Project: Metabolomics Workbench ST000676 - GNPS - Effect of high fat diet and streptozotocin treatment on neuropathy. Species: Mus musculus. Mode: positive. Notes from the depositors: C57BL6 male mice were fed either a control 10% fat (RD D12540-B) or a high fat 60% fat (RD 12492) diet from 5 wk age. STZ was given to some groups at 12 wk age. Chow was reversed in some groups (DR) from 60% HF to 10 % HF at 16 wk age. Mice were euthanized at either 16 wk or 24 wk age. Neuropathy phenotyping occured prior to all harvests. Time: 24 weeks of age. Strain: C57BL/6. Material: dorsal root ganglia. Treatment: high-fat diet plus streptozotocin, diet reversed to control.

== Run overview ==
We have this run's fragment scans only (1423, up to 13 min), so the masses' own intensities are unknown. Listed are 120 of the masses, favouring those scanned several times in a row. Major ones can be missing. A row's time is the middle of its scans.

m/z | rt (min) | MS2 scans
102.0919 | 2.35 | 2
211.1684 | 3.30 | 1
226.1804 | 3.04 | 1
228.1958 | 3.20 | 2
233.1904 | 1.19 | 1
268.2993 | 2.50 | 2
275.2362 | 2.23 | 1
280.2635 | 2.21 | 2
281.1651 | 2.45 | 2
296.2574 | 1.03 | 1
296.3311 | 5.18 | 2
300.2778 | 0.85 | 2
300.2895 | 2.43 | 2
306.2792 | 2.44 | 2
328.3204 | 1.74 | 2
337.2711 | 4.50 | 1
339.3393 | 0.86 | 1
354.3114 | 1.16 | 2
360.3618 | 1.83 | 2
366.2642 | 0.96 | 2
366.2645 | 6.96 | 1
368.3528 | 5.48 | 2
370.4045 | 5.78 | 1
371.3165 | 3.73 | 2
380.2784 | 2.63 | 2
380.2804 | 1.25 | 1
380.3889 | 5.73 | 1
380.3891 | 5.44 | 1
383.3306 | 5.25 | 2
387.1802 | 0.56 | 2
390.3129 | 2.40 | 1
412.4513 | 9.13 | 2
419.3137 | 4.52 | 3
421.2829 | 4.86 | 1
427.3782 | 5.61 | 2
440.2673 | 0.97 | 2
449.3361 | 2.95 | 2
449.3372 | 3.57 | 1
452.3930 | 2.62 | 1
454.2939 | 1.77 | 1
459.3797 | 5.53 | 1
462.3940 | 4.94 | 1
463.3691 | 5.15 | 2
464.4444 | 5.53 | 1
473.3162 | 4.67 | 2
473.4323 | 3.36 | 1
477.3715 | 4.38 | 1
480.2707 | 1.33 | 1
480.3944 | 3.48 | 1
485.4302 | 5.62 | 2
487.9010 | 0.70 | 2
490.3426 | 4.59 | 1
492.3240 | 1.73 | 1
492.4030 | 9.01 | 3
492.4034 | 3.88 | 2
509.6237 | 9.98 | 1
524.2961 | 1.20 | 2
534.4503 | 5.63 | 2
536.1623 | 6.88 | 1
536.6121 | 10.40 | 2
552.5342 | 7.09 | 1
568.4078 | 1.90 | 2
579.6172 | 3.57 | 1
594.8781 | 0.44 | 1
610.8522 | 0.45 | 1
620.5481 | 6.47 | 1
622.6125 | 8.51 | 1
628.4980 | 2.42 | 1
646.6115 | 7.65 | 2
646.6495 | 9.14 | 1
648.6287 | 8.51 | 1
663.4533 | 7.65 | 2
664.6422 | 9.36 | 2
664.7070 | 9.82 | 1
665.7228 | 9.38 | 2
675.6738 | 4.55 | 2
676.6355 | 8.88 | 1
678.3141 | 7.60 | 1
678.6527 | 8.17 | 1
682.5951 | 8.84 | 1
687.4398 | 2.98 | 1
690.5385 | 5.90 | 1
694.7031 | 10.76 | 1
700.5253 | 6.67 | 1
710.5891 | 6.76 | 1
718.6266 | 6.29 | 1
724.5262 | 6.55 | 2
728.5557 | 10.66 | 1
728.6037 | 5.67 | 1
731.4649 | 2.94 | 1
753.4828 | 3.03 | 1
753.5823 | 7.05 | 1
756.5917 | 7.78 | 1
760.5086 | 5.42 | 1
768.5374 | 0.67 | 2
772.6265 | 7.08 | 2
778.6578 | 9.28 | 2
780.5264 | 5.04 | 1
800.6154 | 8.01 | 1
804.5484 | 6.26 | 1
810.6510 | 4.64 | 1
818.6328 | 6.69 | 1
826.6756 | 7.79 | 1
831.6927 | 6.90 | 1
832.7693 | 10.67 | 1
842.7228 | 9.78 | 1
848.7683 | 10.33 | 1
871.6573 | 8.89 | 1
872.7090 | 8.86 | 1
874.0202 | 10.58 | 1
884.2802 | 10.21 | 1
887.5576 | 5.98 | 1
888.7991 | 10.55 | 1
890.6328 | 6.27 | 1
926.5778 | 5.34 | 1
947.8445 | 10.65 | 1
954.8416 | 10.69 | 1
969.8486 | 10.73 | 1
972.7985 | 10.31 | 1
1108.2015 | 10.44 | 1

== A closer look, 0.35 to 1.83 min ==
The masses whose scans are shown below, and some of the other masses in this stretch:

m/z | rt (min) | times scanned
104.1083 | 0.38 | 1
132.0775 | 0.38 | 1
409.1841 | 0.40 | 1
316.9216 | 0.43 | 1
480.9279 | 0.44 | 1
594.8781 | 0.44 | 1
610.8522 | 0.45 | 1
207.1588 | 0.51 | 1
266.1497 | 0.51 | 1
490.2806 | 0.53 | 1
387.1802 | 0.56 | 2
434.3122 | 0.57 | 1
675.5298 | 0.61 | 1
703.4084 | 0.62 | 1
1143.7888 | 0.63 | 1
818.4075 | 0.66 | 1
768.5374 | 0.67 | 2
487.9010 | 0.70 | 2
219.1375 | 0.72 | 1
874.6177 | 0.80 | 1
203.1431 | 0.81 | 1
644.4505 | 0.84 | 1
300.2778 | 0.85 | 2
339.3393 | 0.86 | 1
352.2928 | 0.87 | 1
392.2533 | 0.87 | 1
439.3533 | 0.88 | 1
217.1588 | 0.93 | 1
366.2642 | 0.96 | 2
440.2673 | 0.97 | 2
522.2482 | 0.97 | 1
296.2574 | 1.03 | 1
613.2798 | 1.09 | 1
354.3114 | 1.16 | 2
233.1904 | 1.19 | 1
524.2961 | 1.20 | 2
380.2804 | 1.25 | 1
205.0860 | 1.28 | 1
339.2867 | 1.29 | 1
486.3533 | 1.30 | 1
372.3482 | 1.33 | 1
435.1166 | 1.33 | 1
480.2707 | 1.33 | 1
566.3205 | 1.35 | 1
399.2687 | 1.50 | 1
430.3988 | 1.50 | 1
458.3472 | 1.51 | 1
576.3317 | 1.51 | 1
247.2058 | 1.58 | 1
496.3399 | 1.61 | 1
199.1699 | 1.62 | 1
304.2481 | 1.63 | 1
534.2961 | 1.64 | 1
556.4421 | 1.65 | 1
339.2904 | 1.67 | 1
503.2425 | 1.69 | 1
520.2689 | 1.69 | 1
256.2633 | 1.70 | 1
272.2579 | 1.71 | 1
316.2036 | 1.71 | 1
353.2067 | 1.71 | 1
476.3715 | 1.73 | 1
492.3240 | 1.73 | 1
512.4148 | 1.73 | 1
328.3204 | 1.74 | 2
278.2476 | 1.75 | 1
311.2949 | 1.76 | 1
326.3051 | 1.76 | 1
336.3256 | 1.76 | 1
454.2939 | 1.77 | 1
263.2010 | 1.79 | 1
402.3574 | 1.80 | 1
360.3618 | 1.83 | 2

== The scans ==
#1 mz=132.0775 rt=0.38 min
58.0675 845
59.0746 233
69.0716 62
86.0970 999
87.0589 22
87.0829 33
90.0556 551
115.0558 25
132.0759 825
Low-mass fragments fit 90.0556 C3H8NO2+.

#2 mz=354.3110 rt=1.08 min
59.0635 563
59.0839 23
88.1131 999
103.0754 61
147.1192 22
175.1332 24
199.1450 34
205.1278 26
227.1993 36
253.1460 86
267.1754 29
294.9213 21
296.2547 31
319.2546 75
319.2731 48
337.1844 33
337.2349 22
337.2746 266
Ion formula probably C23H41NNa+. Another ion of the same compound would help confirm this.
Peak formulas, by exact mass:
  88.1131 C5H14N+

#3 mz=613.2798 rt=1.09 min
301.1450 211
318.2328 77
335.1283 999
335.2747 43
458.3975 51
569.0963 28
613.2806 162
Tentative formulas, best first: C32H46NaO8S+, score 0.15.

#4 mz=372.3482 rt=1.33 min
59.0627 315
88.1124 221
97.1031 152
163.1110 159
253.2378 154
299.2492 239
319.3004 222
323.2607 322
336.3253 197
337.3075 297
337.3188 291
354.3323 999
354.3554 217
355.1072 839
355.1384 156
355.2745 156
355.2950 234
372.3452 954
Ion formula probably C22H46NO3+. This scan alone may not settle the call.

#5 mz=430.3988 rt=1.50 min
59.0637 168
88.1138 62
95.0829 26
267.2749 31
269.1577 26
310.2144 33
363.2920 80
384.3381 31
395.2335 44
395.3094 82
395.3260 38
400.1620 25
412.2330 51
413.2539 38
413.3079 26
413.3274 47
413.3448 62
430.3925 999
Not annotated.

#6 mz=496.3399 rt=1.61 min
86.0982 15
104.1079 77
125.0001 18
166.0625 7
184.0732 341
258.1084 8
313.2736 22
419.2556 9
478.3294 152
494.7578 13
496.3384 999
LPC 16:0, C24H50NO7P, [M+H]+; lysophosphatidylcholine by its class-specific fragments.
Peak formulas, by exact mass:
  104.1079 C5H14NO+
  125.0001 C2H6O4P+
  184.0732 C5H15NO4P+
  313.2736 C19H37O3+
  478.3294 C24H49NO6P+ (H2O lost)
  496.3384 precursor

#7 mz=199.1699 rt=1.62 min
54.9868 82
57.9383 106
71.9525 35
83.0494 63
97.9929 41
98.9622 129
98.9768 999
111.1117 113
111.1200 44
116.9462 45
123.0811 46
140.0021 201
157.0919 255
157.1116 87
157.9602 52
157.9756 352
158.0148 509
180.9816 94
Ion formula probably C12H23O2+. Possibly formed in the source. Much of the strong signal is not assigned to this ion.

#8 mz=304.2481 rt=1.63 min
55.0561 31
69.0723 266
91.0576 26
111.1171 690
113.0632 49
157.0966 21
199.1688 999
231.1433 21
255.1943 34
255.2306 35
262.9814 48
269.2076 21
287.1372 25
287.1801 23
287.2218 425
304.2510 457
Ion formula probably C16H34NO4+. Another ion of the same compound would help confirm this.
Peak formulas, by exact mass:
  111.1171 C8H15+
  199.1688 C12H23O2+
  287.2218 C16H31O4+ (NH3 lost)
  304.2510 precursor

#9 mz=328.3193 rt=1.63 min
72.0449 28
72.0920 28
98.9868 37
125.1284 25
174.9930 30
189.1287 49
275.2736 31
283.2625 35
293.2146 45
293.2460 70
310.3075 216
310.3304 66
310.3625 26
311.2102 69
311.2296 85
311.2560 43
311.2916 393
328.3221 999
The ion is C20H42NO2+.

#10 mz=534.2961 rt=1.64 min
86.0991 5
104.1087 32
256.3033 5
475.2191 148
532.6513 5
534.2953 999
Elutes with scan 6, and the two masses fit one molecule, C24H50NO7P, as [M+H]+ there and [M+K]+ here. That would make the ion C24H50KNO7P+.

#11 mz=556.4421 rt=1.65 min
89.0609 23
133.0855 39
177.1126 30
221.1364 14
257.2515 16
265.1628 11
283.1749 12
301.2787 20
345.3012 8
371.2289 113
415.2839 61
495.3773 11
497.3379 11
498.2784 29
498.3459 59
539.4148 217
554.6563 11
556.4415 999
[M+NH4]+ of C28H58O9; probably Octaethylene glycol monododecyl ether, CCCCCCCCCCCCOCCOCCOCCOCCOCCOCCOCCOCCO or a near isomer. Class: Organooxygen compounds.
Peak formulas, by exact mass:
  89.0609 C4H9O2+
  133.0855 C6H13O3+
  177.1126 C8H17O4+
  283.1749 C12H27O7+
  371.2289 C16H35O9+
  539.4148 C28H59O9+ (NH3 lost)
  556.4415 precursor

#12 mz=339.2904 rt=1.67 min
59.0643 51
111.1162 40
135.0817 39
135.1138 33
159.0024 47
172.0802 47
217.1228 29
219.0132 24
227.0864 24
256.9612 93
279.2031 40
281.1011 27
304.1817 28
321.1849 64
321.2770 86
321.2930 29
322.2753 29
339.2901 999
Ion formula probably C21H39O3+. This scan alone may not settle the call.

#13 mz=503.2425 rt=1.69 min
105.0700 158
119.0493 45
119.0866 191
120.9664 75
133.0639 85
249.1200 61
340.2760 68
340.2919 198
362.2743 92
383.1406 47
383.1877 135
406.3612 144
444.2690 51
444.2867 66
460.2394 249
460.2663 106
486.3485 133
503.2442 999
Mass differences fit HNCO to 460.2394. Low-mass fragments fit 119.0866 C9H11+, 105.0700 C8H9+.

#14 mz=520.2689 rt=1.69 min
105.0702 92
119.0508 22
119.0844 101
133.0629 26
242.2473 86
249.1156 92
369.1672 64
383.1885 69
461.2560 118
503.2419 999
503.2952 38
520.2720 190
Ion formula probably C31H38NO6+.
Peak formulas, by exact mass:
  105.0702 C8H9+
  461.2560 C29H35NO4+•
  503.2419 C31H35O6+ (NH3 lost)
  520.2720 precursor

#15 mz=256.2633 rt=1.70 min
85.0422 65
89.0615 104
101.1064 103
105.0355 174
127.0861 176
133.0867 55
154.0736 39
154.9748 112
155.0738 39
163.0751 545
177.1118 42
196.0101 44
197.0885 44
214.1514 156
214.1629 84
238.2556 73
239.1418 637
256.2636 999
Ion formula probably C16H34NO+.

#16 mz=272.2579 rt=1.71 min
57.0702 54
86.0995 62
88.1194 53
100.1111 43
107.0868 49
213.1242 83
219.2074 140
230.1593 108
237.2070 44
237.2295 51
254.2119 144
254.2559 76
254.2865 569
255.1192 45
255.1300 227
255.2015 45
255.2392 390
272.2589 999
Ion formula probably C16H34NO2+.

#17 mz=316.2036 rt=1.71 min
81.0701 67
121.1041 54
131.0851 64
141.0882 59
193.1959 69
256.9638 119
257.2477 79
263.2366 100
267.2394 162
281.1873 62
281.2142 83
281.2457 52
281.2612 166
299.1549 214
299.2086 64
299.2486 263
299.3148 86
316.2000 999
Low-mass fragments fit 131.0851 C10H11+, 81.0701 C6H9+.

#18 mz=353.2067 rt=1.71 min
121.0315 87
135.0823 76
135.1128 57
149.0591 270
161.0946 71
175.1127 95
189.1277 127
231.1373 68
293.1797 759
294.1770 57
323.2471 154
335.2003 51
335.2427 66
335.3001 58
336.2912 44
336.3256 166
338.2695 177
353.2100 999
Low-mass fragments fit 135.1128 C5H15N2O2+.

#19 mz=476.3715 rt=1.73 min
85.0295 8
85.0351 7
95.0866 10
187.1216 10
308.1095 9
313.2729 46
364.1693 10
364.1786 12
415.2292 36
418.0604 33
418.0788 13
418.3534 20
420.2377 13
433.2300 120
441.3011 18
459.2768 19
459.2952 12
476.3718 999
Low-mass fragments fit 95.0866 C7H11+, 85.0295 C4H5O2+.

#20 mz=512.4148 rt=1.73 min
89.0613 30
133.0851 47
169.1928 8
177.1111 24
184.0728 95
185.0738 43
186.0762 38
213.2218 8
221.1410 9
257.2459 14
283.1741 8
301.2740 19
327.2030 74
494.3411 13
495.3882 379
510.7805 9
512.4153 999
Tentatively Dodecylheptaglycol, CCCCCCCCCCCCOCCOCCOCCOCCOCCOCCOCCO or a related isomer (C26H54O8, [M+NH4]+). Class: Organooxygen compounds.
Peak formulas, by exact mass:
  186.0762 C8H12NO4+
  327.2030 C14H31O8+
  495.3882 C26H55O8+ (NH3 lost)
  512.4153 precursor

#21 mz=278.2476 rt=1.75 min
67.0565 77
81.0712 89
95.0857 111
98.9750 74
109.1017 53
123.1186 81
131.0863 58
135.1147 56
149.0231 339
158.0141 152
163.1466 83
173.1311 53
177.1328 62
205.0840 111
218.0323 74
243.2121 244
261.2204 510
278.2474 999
Mass differences fit H2O + NH3 to 243.2121. Low-mass fragments fit 109.1017 C8H13+, 95.0857 C7H11+.

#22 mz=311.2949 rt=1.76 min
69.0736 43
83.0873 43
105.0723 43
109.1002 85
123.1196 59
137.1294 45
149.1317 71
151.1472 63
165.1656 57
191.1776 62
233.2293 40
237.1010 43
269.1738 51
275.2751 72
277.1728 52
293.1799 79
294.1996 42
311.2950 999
Ion formula probably C20H39O2+.

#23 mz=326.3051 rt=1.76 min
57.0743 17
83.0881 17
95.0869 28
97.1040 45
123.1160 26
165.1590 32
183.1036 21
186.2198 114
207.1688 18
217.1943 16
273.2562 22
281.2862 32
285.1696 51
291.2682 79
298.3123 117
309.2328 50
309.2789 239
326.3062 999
The ion is C20H40NO2+. This scan alone may not settle the call.
Peak formulas, by exact mass:
  281.2862 C19H37O+ (CH3NO lost)
  291.2682 C20H35O+ (H2O + NH3 lost)
  298.3123 C19H40NO+ (CO lost)
  309.2789 C20H37O2+ (NH3 lost)
  326.3062 precursor

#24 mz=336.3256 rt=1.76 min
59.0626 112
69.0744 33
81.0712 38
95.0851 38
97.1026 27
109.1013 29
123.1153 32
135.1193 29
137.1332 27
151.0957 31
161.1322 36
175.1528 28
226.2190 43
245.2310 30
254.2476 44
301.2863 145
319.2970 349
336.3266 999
Ion formula probably C22H42NO+. This scan alone may not settle the call.

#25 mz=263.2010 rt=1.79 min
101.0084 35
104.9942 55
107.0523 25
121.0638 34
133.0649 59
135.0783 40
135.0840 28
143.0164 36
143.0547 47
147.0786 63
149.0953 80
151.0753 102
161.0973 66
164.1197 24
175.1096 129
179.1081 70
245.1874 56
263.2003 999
The ion is C17H27O2+. This scan alone may not settle the call.

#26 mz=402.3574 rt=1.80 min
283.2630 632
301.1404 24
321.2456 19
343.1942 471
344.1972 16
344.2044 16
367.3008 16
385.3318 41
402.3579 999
Ion formula probably C23H48NO4+. This scan alone may not settle the call.
Peak formulas, by exact mass:
  283.2630 C18H35O2+
  385.3318 C23H45O4+ (NH3 lost)
  402.3579 precursor

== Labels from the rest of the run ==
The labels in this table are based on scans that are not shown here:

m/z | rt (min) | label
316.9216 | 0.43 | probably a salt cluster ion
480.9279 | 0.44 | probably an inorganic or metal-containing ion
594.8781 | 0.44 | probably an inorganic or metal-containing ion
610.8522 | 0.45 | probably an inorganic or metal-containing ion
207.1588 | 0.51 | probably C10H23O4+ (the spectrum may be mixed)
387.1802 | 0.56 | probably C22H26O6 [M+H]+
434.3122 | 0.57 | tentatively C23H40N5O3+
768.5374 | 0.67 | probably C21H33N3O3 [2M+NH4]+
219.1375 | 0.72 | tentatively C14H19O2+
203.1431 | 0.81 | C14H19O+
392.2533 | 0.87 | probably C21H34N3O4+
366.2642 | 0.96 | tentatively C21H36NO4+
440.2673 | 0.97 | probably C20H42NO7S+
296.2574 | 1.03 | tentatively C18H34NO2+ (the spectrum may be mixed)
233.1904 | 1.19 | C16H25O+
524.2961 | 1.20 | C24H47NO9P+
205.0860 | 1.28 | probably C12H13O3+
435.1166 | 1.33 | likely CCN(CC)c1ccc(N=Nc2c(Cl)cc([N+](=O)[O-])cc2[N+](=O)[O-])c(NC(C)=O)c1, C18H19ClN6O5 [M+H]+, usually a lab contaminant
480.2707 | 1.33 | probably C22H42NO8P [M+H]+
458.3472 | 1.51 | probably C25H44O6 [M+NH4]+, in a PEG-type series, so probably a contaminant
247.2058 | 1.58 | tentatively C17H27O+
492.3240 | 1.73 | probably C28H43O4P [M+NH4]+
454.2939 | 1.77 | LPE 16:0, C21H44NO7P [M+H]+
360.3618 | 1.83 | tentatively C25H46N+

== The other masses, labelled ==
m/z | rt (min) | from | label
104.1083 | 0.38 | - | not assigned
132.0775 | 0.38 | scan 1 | not assigned
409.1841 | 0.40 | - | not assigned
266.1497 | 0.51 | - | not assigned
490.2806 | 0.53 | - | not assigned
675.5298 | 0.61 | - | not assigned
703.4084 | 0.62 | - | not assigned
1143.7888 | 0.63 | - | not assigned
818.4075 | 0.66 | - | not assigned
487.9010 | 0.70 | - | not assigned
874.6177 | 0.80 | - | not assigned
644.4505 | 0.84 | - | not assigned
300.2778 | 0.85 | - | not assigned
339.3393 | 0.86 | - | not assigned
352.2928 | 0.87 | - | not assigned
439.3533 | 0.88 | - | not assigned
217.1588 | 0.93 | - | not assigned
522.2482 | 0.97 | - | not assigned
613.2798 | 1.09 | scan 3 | not assigned
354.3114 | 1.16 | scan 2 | tentatively C23H41NNa+
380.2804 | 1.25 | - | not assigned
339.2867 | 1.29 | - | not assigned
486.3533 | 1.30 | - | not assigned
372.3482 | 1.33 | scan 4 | tentatively C22H46NO3+
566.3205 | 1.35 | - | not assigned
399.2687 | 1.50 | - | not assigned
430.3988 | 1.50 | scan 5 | not assigned
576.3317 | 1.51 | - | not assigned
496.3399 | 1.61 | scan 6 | LPC 16:0, C24H50NO7P [M+H]+
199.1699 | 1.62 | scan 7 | tentatively C12H23O2+ (the spectrum may be mixed)
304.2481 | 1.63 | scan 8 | tentatively C16H34NO4+
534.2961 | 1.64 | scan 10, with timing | probably [M+K]+ of the molecule that gives 496.3399 (LPC 16:0)
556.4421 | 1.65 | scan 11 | likely Octaethylene glycol monododecyl ether or an isomer, C28H58O9 [M+NH4]+, usually a lab contaminant
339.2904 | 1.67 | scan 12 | tentatively C21H39O3+
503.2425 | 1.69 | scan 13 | not assigned
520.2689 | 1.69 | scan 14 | tentatively C31H38NO6+
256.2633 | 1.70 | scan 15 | tentatively C16H34NO+
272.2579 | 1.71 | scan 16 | tentatively C16H34NO2+
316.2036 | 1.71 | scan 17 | not assigned
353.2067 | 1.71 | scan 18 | not assigned
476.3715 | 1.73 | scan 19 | not assigned
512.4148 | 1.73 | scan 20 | tentatively Dodecylheptaglycol or an isomer, C26H54O8 [M+NH4]+, usually a lab contaminant
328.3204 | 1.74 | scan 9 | probably C20H42NO2+
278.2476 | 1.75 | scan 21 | not assigned
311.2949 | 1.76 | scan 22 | tentatively C20H39O2+
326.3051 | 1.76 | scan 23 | probably C20H40NO2+
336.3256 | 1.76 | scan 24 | tentatively C22H42NO+
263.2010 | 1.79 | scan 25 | probably C17H27O2+
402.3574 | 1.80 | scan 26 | tentatively C23H48NO4+

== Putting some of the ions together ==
- At 1.61 min, 2 masses probably come from one molecule, LPC 16:0 (C24H50NO7P): 496.3399 [M+H]+ and 534.2961 [M+K]+.